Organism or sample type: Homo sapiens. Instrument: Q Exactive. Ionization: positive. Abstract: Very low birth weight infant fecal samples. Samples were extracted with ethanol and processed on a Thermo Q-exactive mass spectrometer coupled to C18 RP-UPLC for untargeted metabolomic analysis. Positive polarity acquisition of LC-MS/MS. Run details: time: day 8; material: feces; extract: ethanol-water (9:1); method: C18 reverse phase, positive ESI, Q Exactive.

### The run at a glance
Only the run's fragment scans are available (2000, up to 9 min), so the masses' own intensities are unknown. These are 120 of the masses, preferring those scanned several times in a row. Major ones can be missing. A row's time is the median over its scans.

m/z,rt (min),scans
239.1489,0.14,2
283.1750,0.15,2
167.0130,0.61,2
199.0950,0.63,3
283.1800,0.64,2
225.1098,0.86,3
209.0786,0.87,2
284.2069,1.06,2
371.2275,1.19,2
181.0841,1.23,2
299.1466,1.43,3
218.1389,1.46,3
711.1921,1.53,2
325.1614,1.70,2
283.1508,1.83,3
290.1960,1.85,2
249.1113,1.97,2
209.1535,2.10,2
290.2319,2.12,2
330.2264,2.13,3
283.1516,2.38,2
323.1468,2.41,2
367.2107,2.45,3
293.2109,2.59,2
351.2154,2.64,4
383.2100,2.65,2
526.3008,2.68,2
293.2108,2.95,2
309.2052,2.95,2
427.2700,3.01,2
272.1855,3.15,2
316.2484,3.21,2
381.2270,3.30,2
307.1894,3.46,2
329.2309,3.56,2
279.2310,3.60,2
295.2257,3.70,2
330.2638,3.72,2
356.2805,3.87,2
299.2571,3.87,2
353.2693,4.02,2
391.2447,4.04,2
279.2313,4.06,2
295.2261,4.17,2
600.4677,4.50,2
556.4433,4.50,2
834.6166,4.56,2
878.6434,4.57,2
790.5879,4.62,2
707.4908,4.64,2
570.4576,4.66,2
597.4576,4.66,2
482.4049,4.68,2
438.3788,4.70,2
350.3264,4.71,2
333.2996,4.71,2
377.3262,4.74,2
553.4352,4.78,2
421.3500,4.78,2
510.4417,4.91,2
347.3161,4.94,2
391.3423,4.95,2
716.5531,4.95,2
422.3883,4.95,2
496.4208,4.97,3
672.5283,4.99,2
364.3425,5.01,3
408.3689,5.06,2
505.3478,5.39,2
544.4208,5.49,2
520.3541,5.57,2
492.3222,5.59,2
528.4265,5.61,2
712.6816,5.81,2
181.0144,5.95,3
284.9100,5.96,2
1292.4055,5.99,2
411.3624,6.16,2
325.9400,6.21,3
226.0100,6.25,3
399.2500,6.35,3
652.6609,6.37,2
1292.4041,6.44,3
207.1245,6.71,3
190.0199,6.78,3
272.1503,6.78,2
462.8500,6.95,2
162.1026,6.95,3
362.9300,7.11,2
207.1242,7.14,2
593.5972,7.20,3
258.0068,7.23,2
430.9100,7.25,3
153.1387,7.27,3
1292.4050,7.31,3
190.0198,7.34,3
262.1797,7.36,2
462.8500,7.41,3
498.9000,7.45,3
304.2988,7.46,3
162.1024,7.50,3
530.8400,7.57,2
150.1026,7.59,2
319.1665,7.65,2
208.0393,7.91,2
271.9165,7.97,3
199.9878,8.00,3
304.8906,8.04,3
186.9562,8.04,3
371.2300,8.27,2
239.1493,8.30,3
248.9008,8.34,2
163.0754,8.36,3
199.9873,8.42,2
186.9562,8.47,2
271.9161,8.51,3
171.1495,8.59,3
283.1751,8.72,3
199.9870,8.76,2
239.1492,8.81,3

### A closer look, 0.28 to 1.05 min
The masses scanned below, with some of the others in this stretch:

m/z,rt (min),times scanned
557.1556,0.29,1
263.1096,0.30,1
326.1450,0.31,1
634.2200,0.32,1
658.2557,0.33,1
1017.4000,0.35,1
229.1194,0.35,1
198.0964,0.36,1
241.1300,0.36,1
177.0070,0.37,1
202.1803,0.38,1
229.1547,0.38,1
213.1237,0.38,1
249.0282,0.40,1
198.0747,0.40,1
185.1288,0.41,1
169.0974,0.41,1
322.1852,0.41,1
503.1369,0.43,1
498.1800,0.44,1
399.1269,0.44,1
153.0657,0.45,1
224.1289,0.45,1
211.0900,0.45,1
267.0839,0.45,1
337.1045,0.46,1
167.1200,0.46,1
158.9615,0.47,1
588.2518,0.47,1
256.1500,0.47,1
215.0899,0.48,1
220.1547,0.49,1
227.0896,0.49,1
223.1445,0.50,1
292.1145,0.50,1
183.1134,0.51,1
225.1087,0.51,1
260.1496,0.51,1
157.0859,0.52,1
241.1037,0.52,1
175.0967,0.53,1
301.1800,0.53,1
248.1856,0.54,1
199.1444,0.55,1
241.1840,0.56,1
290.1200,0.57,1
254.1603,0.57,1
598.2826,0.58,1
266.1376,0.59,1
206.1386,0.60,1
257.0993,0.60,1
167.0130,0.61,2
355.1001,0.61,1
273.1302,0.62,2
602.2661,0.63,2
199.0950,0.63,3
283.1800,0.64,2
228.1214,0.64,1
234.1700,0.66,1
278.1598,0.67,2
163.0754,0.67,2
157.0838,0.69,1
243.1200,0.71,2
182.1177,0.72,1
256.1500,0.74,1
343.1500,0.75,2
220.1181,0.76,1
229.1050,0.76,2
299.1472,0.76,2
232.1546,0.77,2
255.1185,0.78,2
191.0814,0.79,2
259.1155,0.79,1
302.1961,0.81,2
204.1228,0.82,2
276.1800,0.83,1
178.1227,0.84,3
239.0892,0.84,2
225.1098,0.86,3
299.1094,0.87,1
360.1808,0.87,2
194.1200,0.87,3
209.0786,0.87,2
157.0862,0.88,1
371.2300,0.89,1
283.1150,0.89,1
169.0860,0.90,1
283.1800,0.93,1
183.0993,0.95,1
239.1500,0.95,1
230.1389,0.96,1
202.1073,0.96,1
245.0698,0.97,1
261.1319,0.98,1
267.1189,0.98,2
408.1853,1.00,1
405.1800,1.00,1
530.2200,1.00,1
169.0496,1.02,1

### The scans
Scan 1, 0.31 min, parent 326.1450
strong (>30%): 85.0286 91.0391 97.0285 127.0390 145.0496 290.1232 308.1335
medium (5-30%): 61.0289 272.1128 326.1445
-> Tentative composition C12H24NO9+. Estimated probability 0.61.
Fragment ions: 326.1445 precursor | 308.1335 C12H22NO8+ loss of H2O | 290.1232 C12H20NO7+ loss of 2 H2O | 272.1128 C12H18NO6+ loss of 3 H2O | 145.0496 C6H9O4+ | 127.0390 C6H7O3+ | 97.0285 C5H5O2+ | 91.0391 C3H7O3+ | 85.0286 C4H5O2+ | 61.0289 C2H5O2+
Ranked candidates for C12H20O9 [M+NH4]+: OCC1OC(OC2C3COC2C(O)CO3)C(O)C(O)C1O (18%) | COC1OC(COC2OC(CO)C(O)C2O)C2(O)COC12 (9%) | not listed (73%)

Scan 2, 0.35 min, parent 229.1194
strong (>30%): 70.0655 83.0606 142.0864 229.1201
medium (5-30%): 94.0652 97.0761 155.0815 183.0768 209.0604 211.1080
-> Tentative composition C10H17N2O4+. Estimated probability 0.57.
Fragment ions: 229.1201 precursor | 211.1080 C10H15N2O3+ loss of H2O | 183.0768 C8H11N2O3+ loss of C2H6O | 155.0815 C7H11N2O2+ loss of C3H6O2 | 142.0864 C7H12NO2+ loss of C3H5NO2 | 97.0761 C5H9N2+ | 94.0652 C6H8N+ | 83.0606 C4H7N2+ | 70.0655 C4H8N+

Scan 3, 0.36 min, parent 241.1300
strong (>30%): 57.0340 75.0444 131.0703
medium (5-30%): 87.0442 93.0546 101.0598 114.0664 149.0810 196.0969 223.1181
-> C9H21O7+; most likely C9H20O7 as [M+H]+. No structure assigned. Estimated probability 0.99.
Fragment ions: 223.1181 C9H19O6+ loss of H2O | 149.0810 C6H13O4+ loss of C3H8O3 | 131.0703 C6H11O3+ | 101.0598 C5H9O2+ | 93.0546 C3H9O3+ | 87.0442 C4H7O2+ | 75.0444 C3H7O2+ | 57.0340 C3H5O+
Ranked candidates for C9H20O7 [M+H]+: OCC(O)COCC(O)COCC(O)CO (12%) | OCC(O)COCC(CO)OCC(O)CO (4%) | OCC(O)COCC(O)COC(CO)CO (3%) | not listed (81%)

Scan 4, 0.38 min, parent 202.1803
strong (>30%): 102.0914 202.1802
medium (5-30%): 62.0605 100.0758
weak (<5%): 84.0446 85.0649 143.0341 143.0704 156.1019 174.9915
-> C11H24NO2+; most likely C11H23NO2 as [M+H]+. No structure assigned. Estimated probability 0.82.
Fragment ions: 202.1802 precursor | 102.0914 C5H12NO+ | 100.0758 C5H10NO+ | 85.0649 C5H9O+ | 84.0446 C4H6NO+ | 62.0605 C2H8NO+
Ranked candidates for C11H23NO2 [M+H]+: 4-Hydroxy-1-(2-hydroxyethyl)-2,2,6,6-tetramethylpiperidine, CC1(C)CC(O)CC(C)(C)N1CCO (10%) | not listed (90%)

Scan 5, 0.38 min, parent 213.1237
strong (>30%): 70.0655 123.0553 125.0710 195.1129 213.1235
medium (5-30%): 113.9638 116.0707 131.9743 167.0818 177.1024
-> C10H17N2O3+; most likely C10H16N2O3 as [M+H]+. No structure assigned. Estimated probability 0.95. Likely class: Carboxylic acids and derivatives.
Fragment ions: 213.1235 precursor | 195.1129 C10H15N2O2+ loss of H2O | 177.1024 C10H13N2O+ loss of 2 H2O | 167.0818 C8H11N2O2+ loss of C2H6O | 125.0710 C6H9N2O+ loss of C4H8O2 | 123.0553 C6H7N2O+ loss of C4H10O2 | 116.0707 C5H10NO2+ loss of C5H7NO | 70.0655 C4H8N+
Ranked candidates for C10H16N2O3 [M+H]+: Pro-Pro, O=C(O)C1CCCN1C(=O)C1CCCN1 (49%) | not listed (51%)

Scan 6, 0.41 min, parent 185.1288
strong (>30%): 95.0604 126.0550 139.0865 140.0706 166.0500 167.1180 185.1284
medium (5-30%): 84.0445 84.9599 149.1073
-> Composition C9H17N2O2+; not identified further. Estimated probability 0.99.
Fragment ions: 185.1284 precursor | 167.1180 C9H15N2O+ loss of H2O | 149.1073 C9H13N2+ loss of 2 H2O | 140.0706 C7H10NO2+ loss of C2H7N | 139.0865 C7H11N2O+ loss of C2H6O | 126.0550 C6H8NO2+ loss of C3H9N | 95.0604 C5H7N2+ loss of C4H10O2 | 84.0445 C4H6NO+

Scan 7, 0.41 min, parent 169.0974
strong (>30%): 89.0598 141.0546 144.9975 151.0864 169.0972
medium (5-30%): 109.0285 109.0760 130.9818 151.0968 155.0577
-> C8H13N2O2+; most likely C8H12N2O2 as [M+H]+. No structure assigned. Estimated probability 0.93.
Fragment ions: 169.0972 precursor | 151.0864 C8H11N2O+ loss of H2O | 109.0760 C6H9N2+ loss of C2H4O2 | 109.0285 C6H5O2+ loss of C2H8N2

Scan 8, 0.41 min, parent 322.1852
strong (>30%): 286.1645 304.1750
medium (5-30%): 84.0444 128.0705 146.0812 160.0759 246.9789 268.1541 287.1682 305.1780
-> Losses from the precursor: H2O to 304.1750, 2 H2O to 286.1645, 3 H2O to 268.1541. Tentative formulas, best first: C14H28NO7+, score 0.86. If right, neutral C14H27NO7, [M+H]+. Under C14H28NO7+: fragment formulas: 304.1750 C14H26NO6+, 286.1645 C14H24NO5+, 268.1541 C14H22NO4+, 160.0759 C10H10NO+, 146.0812 C6H12NO3+, 128.0705 C6H10NO2+, 84.0444 C4H6NO+. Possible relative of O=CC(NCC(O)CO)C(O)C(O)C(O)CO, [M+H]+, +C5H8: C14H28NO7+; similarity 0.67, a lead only.

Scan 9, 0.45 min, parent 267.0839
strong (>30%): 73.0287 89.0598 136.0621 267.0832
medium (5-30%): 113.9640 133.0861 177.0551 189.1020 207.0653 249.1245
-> Tentative composition C11H16NaO6+. A better scan would help confirm this. Estimated probability 0.74.
Fragment ions: 267.0832 precursor | 207.0653 C11H11O4+ | 177.0551 C10H9O3+ | 133.0861 C6H13O3+ | 89.0598 C4H9O2+ | 73.0287 C3H5O2+

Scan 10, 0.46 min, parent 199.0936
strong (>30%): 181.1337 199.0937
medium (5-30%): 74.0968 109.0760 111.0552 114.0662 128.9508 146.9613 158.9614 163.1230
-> Tentative composition C8H16NaO4+. A better scan would help confirm this.

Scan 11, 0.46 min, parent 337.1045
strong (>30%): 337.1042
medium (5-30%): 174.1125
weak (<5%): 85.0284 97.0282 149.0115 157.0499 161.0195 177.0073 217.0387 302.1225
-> Fragments with one fitting formula: 85.0284 C4H5O2+.

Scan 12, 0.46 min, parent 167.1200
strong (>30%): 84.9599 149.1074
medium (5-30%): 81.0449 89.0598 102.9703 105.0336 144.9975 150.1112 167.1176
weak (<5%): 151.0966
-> Tentative composition C9H15N2O+. Much of the strong signal is not assigned to this ion.

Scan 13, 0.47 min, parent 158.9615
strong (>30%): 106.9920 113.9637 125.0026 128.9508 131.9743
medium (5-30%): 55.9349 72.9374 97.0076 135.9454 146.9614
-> Likely salt cluster ion. Estimated probability 0.80.

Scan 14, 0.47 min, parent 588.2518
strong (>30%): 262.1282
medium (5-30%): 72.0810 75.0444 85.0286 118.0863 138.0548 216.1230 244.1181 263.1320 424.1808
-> C23H42NO16+; most likely C23H41NO16 as [M+H]+. No structure assigned. Estimated probability 0.92.
Fragment ions: 424.1808 C17H30NO11+ | 262.1282 C11H20NO6+ | 244.1181 C11H18NO5+ | 216.1230 C10H18NO4+ | 138.0548 C7H8NO2+ | 118.0863 C5H12NO2+ | 85.0286 C4H5O2+ | 75.0444 C3H7O2+ | 72.0810 C4H10N+

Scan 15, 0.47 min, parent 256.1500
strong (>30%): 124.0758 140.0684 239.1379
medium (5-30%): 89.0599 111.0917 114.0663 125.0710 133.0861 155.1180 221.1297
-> Fragments with one fitting formula: 89.0599 C4H9O2+.

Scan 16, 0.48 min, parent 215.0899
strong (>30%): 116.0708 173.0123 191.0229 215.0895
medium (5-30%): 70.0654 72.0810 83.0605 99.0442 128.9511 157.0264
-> Fragments with one fitting formula: 83.0605 C4H7N2+, 72.0810 C4H10N+, 70.0654 C4H8N+.

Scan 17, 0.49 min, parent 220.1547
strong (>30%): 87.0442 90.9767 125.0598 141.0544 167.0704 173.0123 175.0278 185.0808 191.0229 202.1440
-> Losses from the precursor: H2O to 202.1440. Fragments with one fitting formula: 87.0442 C4H7O2+.

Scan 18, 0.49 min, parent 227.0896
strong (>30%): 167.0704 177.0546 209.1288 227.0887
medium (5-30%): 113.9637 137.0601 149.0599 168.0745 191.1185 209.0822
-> C11H15O5+; most likely C11H14O5 as [M+H]+. No structure assigned. A better scan would help confirm this. Estimated probability 0.80.
Fragment ions: 209.0822 C11H13O4+ loss of H2O | 177.0546 C10H9O3+ | 167.0704 C9H11O3+ loss of C2H4O2 | 149.0599 C9H9O2+ loss of C2H6O3 | 137.0601 C8H9O2+ loss of C3H6O3

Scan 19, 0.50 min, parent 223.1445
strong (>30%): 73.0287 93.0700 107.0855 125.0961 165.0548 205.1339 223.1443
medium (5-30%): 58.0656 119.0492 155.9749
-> Tentative composition C12H19N2O2+. Estimated probability 0.83.
Fragment ions: 223.1443 precursor | 205.1339 C12H17N2O+ loss of H2O | 125.0961 C8H13O+ loss of C4H6N2O | 119.0492 C8H7O+ | 107.0855 C8H11+ | 93.0700 C7H9+ | 73.0287 C3H5O2+ | 58.0656 C3H8N+

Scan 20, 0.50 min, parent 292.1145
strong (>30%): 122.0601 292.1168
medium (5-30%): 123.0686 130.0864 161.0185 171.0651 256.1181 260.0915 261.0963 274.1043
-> Losses from the precursor: H2O to 274.1043. Tentative formulas, best first: C10H18N3O7+, score 0.79. If right, neutral C10H17N3O7, [M+H]+. Under C10H18N3O7+: peaks explained: 274.1043 C10H16N3O6+, 171.0651 C8H11O4+, 161.0185 C4H5N2O5+, 130.0864 C6H12NO2+, 122.0601 C7H8NO+.

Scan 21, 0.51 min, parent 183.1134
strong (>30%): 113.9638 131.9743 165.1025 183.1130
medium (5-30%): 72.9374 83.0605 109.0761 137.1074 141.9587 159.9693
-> Tentative composition C9H15N2O2+. This spectrum alone may not be enough to confirm it.

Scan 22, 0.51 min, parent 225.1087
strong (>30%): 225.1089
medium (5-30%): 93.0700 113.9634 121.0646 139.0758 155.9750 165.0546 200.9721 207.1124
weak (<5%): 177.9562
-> C10H18NaO4+; most likely C10H18O4 as [M+Na]+. No structure assigned.

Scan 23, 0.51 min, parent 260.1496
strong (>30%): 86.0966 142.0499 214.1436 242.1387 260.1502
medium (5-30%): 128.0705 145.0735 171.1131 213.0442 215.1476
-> C12H22NO5+; most likely C12H21NO5 as [M+H]+. No structure assigned. Estimated probability 0.77.
Fragment ions: 260.1502 precursor | 242.1387 C12H20NO4+ loss of H2O | 214.1436 C11H20NO3+ loss of CH2O2 | 142.0499 C6H8NO3+ | 128.0705 C6H10NO2+ | 86.0966 C5H12N+

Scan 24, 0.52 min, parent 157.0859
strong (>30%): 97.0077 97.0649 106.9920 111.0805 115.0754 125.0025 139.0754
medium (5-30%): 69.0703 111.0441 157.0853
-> C8H13O3+; most likely C8H12O3 as [M+H]+. No structure assigned. Estimated probability 0.76.
Fragment ions: 157.0853 precursor | 139.0754 C8H11O2+ loss of H2O | 115.0754 C6H11O2+ loss of C2H2O | 111.0805 C7H11O+ loss of CH2O2 | 111.0441 C6H7O2+ loss of C2H6O | 97.0649 C6H9O+ loss of C2H4O2 | 69.0703 C5H9+ loss of C3H4O3
Ranked candidates for C8H12O3 [M+H]+: 6-(2-oxopropyl)oxan-2-one, CC(=O)CC1CCCC(=O)O1 (7%) | 5-butanoyloxolan-2-one, CCCC(=O)C1CCC(=O)O1 (5%) | 3-(3-oxobutyl)oxolan-2-one, CC(=O)CCC1CCOC1=O (3%) | not listed (85%)

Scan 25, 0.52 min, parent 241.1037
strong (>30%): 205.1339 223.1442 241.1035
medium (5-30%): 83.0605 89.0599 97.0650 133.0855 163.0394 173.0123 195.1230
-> Tentative composition C10H18NaO5+. This ion alone may not settle the call.

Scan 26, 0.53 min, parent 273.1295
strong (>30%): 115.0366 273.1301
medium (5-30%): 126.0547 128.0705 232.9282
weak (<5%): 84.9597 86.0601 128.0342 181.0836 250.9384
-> C11H22NaO6+; most likely C11H22O6 as [M+Na]+. No structure assigned. A better scan would help confirm this. Estimated probability 0.75.
Fragment ions: 273.1301 precursor | 181.0836 C8H14NaO3+ loss of C3H8O3 | 115.0366 C3H8NaO3+

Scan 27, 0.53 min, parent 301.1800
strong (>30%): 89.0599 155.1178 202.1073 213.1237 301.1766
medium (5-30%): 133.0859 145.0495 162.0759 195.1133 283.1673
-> Fragments with one fitting formula: 89.0599 C4H9O2+.

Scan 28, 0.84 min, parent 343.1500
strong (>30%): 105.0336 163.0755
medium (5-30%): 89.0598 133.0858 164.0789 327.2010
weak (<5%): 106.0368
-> Fragments with one fitting formula: 89.0598 C4H9O2+. Tentative formulas, best first: C15H23N2O7+, score 0.43.

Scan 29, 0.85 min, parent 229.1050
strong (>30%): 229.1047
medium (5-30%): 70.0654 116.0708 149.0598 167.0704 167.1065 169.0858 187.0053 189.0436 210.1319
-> Fragments with one fitting formula: 70.0654 C4H8N+.

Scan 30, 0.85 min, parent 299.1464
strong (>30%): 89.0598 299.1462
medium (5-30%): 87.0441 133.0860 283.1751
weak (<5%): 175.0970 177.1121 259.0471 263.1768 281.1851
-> Tentative composition C13H24NaO6+. A better scan would help confirm this. Estimated probability 0.79.
Fragment ions: 299.1462 precursor | 177.1121 C8H17O4+ | 175.0970 C8H15O4+ | 133.0860 C6H13O3+ | 89.0598 C4H9O2+ | 87.0441 C4H7O2+

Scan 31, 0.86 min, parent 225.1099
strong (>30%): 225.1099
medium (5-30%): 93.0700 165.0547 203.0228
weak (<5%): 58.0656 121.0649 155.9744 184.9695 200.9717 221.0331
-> C10H18NaO4+; most likely C10H18O4 as [M+Na]+. No structure assigned.

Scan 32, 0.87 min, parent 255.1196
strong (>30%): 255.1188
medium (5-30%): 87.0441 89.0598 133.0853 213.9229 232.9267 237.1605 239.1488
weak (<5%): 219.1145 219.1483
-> Tentative composition C11H20NaO5+. A better scan would help confirm this.

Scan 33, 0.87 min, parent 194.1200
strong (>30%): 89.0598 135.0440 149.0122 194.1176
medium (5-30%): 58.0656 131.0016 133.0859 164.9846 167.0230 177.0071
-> C11H16NO2+; most likely C11H15NO2 as [M+H]+. No structure assigned. Estimated probability 0.86.
Fragment ions: 194.1176 precursor | 135.0440 C8H7O2+ loss of C3H9N | 58.0656 C3H8N+

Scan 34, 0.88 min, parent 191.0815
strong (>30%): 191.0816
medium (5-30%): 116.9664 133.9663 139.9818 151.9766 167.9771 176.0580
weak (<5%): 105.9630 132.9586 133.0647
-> Tentative composition C10H11N2O2+. A better scan would help confirm this.

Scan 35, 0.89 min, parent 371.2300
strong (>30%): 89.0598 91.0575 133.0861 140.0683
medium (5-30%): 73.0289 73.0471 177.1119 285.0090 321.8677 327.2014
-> [M+H]+ of C16H34O9; best candidate, uncertain: Octaethylene glycol, OCCOCCOCCOCCOCCOCCOCCOCCO. Estimated probability 0.50. Likely class: Organooxygen compounds.
Fragment ions: 327.2014 C14H31O8+ loss of C2H4O | 177.1119 C8H17O4+ | 133.0861 C6H13O3+ | 89.0598 C4H9O2+ | 73.0289 C3H5O2+
Ranked candidates for C16H34O9 [M+H]+: Octaethylene glycol, OCCOCCOCCOCCOCCOCCOCCOCCO (50%) | not listed (50%)

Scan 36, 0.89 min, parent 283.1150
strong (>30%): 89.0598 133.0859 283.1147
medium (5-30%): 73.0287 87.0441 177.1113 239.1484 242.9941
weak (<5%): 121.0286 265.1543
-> Tentative composition C12H20NaO6+. Estimated probability 0.52.
Fragment ions: 283.1147 precursor | 177.1113 C8H17O4+ | 133.0859 C6H13O3+ | 89.0598 C4H9O2+ | 87.0441 C4H7O2+ | 73.0287 C3H5O2+

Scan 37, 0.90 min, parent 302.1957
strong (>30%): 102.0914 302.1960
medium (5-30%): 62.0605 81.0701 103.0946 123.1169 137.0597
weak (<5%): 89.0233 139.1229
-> [M+H]+ of C15H27NO5; best candidate, uncertain: CC1(C)CC(OC(=O)CCC(=O)O)CC(C)(C)N1CCO. Estimated probability 0.64.
Fragment ions: 302.1960 precursor | 137.0597 C8H9O2+ | 123.1169 C9H15+ | 102.0914 C5H12NO+ | 81.0701 C6H9+ | 62.0605 C2H8NO+
Ranked candidates for C15H27NO5 [M+H]+: CC1(C)CC(OC(=O)CCC(=O)O)CC(C)(C)N1CCO (64%) | CC1(C)CC(O)CC(C)(C)N1CCOC(=O)CCC(=O)O (5%) | CCON1C(C)(C)CC(OC(=O)CCC(=O)O)CC1(C)C (4%) | CC(O)N1C(C)(C)CC(OC(=O)CCC(=O)O)CC1(C)C (3%) | not listed (24%)

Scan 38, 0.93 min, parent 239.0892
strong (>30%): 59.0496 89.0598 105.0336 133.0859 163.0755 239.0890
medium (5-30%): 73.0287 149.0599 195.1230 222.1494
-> Tentative composition C10H16NaO5+. A better scan would help confirm this. Estimated probability 0.78.
Fragment ions: 239.0890 precursor | 163.0755 C10H11O2+ | 149.0599 C9H9O2+ | 133.0859 C6H13O3+ | 105.0336 C7H5O+ | 89.0598 C4H9O2+ | 73.0287 C3H5O2+ | 59.0496 C3H7O+

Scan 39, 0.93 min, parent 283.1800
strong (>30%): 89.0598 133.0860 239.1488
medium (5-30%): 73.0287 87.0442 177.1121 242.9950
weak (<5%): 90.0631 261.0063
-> Fragments with one fitting formula: 89.0598 C4H9O2+, 73.0287 C3H5O2+.

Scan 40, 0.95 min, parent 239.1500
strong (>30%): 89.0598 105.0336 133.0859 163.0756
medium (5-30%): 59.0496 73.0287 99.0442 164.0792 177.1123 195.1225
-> Likely pentaethylene glycol, OCCOCCOCCOCCOCCO or a close isomer (C10H22O6, [M+H]+). Estimated probability 0.72. Likely class: Organooxygen compounds.
Fragment ions: 195.1225 C8H19O5+ loss of C2H4O | 177.1123 C8H17O4+ loss of C2H6O2 | 133.0859 C6H13O3+ | 105.0336 C7H5O+ | 99.0442 C5H7O2+ | 89.0598 C4H9O2+ | 73.0287 C3H5O2+ | 59.0496 C3H7O+
Ranked candidates for C10H22O6 [M+H]+: pentaethylene glycol, OCCOCCOCCOCCOCCO (45%) | not listed (55%)

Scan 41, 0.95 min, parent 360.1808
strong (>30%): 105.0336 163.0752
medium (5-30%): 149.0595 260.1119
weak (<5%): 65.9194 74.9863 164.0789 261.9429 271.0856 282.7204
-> [M+NH4]+ of C20H22O5; best candidate, uncertain: Di(propylene glycol) dibenzoate, CC(COCC(C)OC(=O)c1ccccc1)OC(=O)c1ccccc1. Estimated probability 0.61.
Fragment ions: 163.0752 C10H11O2+ | 149.0595 C9H9O2+ | 105.0336 C7H5O+
Ranked candidates for C20H22O5 [M+NH4]+: Di(propylene glycol) dibenzoate, CC(COCC(C)OC(=O)c1ccccc1)OC(=O)c1ccccc1 (61%) | 2-(2-benzoyloxypropoxy)propyl benzoate, CC(COC(=O)c1ccccc1)OCC(C)OC(=O)c1ccccc1 (14%) | 2-(1-benzoyloxypropan-2-yloxy)propyl benzoate, CC(COC(=O)c1ccccc1)OC(C)COC(=O)c1ccccc1 (6%) | 3-(3-benzoyloxypropoxy)propyl benzoate, O=C(OCCCOCCCOC(=O)c1ccccc1)c1ccccc1 (4%) | not listed (15%)

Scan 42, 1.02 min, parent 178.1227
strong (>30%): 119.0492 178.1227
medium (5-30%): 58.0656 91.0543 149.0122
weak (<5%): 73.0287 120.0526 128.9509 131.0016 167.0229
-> C11H16NO+; most likely C11H16NO as [M]+. No structure assigned. Estimated probability 0.82.
Fragment ions: 178.1227 precursor | 119.0492 C8H7O+ loss of C3H9N | 91.0543 C7H7+ loss of C4H9NO | 58.0656 C3H8N+
Ranked candidates for C11H16NO [M]+: trimethyl(phenacyl)azanium, C[N+](C)(C)CC(=O)c1ccccc1 (51%) | not listed (49%)

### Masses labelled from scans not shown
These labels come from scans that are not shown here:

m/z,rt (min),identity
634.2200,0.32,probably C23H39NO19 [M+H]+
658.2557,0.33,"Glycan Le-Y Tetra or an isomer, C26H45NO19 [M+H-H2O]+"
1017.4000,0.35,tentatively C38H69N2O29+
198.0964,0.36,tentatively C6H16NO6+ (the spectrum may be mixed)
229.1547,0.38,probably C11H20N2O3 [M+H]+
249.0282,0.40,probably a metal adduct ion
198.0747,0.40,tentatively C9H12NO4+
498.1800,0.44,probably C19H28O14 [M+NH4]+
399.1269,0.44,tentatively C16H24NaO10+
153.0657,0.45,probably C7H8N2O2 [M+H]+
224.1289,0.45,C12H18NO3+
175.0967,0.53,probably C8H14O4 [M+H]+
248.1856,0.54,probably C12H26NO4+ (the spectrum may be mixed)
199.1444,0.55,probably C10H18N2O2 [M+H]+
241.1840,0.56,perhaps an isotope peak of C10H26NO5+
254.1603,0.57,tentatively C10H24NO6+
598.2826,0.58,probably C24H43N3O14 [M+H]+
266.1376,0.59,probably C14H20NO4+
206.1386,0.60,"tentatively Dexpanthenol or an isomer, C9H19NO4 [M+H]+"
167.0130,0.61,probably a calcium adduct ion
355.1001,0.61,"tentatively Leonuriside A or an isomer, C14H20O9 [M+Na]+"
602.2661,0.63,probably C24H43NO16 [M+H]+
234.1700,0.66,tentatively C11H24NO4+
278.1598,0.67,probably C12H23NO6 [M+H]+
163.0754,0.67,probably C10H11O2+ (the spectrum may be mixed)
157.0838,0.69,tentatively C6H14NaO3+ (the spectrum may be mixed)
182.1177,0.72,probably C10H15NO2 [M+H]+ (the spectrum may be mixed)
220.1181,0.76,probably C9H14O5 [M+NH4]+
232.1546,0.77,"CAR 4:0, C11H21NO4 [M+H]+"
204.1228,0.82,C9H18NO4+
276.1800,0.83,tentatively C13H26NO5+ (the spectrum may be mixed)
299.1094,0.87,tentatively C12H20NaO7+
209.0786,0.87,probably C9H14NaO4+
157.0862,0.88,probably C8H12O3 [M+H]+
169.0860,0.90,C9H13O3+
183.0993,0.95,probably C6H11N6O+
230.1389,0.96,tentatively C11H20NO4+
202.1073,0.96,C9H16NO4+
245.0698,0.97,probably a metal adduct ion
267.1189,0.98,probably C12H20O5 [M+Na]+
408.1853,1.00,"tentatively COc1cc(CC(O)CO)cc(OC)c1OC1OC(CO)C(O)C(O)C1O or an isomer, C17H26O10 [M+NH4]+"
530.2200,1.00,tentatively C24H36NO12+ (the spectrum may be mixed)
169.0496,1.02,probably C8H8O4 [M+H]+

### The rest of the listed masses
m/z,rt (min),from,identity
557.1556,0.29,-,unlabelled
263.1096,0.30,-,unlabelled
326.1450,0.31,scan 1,tentatively C12H24NO9+
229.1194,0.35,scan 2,tentatively C10H17N2O4+
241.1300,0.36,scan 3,probably C9H20O7 [M+H]+
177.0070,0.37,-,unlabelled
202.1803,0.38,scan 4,probably C11H23NO2 [M+H]+
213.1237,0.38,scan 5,probably C10H16N2O3 [M+H]+
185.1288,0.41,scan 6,C9H17N2O2+
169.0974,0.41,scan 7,probably C8H12N2O2 [M+H]+
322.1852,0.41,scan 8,unlabelled
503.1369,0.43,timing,probably [M+Na]+ of the molecule that gives 498.1800 (C19H28O14)
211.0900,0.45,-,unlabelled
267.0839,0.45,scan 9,tentatively C11H16NaO6+
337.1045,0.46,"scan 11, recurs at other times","unlabelled (perhaps background, or a peak's tail)"
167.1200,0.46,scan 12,tentatively C9H15N2O+ (the spectrum may be mixed)
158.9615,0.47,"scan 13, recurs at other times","probably a salt cluster ion (perhaps background, or a peak's tail)"
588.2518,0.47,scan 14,probably C23H41NO16 [M+H]+
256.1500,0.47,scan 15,unlabelled
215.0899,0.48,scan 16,unlabelled
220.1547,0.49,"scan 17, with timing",probably [M+NH4]+ of the molecule that gives 225.1087 (C10H18O4)
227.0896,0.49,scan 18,probably C11H14O5 [M+H]+
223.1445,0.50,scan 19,tentatively C12H19N2O2+
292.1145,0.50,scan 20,unlabelled
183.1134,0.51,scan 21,tentatively C9H15N2O2+
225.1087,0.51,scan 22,probably C10H18O4 [M+Na]+
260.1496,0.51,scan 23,probably C12H21NO5 [M+H]+
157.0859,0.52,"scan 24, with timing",probably [M+H-H2O]+ of the molecule that gives 175.0967 (C8H14O4)
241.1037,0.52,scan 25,tentatively C10H18NaO5+
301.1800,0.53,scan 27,unlabelled
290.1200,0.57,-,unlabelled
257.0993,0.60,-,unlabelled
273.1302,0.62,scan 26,probably C11H22O6 [M+Na]+
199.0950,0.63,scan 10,tentatively C8H16NaO4+
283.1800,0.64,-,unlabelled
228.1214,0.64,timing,probably [M+Na]+ of the molecule that gives 206.1386 (tentatively Dexpanthenol or an isomer)
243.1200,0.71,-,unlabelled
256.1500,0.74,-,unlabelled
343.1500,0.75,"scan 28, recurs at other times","unlabelled (perhaps background, or a peak's tail)"
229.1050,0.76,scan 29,unlabelled
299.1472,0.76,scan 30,tentatively C13H24NaO6+
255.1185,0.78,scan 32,tentatively C11H20NaO5+
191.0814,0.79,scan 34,tentatively C10H11N2O2+
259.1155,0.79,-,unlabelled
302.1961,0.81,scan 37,"tentatively CC1(C)CC(OC(=O)CCC(=O)O)CC(C)(C)N1CCO, C15H27NO5 [M+H]+, usually a lab contaminant"
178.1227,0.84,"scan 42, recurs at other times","probably C11H16NO [M]+ (perhaps background, or a peak's tail)"
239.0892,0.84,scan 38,tentatively C10H16NaO5+
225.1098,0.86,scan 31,probably C10H18O4 [M+Na]+
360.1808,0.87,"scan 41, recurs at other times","tentatively Di(propylene glycol) dibenzoate, C20H22O5 [M+NH4]+, usually a lab contaminant (perhaps background, or a peak's tail)"
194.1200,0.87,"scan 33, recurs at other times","probably C11H15NO2 [M+H]+ (perhaps background, or a peak's tail)"
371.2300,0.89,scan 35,"tentatively Octaethylene glycol, C16H34O9 [M+H]+, usually a lab contaminant"
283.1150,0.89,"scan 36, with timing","tentatively C12H20NaO6+, though it may just be [M+2Na-H]+ of the molecule that gives 239.1500 (likely pentaethylene glycol or an isomer), usually a lab contaminant"
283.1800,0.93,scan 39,unlabelled
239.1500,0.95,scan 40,"likely pentaethylene glycol or an isomer, C10H22O6 [M+H]+, usually a lab contaminant"
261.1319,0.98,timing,"probably [M+Na]+ of the molecule that gives 239.1500 (likely pentaethylene glycol or an isomer), usually a lab contaminant"
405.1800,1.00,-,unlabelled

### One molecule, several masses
- At 0.44 min, 2 masses probably come from one molecule, C19H28O14: 498.1800 [M+NH4]+ and 503.1369 [M+Na]+.
- At 0.51 min, 2 masses probably come from one molecule, C10H18O4: 225.1087 [M+Na]+ and 220.1547 [M+NH4]+.
- At 0.53 min, 2 masses probably come from one molecule, C8H14O4: 175.0967 [M+H]+ and 157.0859 [M+H-H2O]+.
- At 0.60 min, 2 masses probably come from one molecule, tentatively Dexpanthenol or an isomer (C9H19NO4): 206.1386 [M+H]+ and 228.1214 [M+Na]+.
- At 0.95 min, 2 masses probably come from one molecule, likely pentaethylene glycol or an isomer (C10H22O6), usually a lab contaminant: 239.1500 [M+H]+ and 261.1319 [M+Na]+.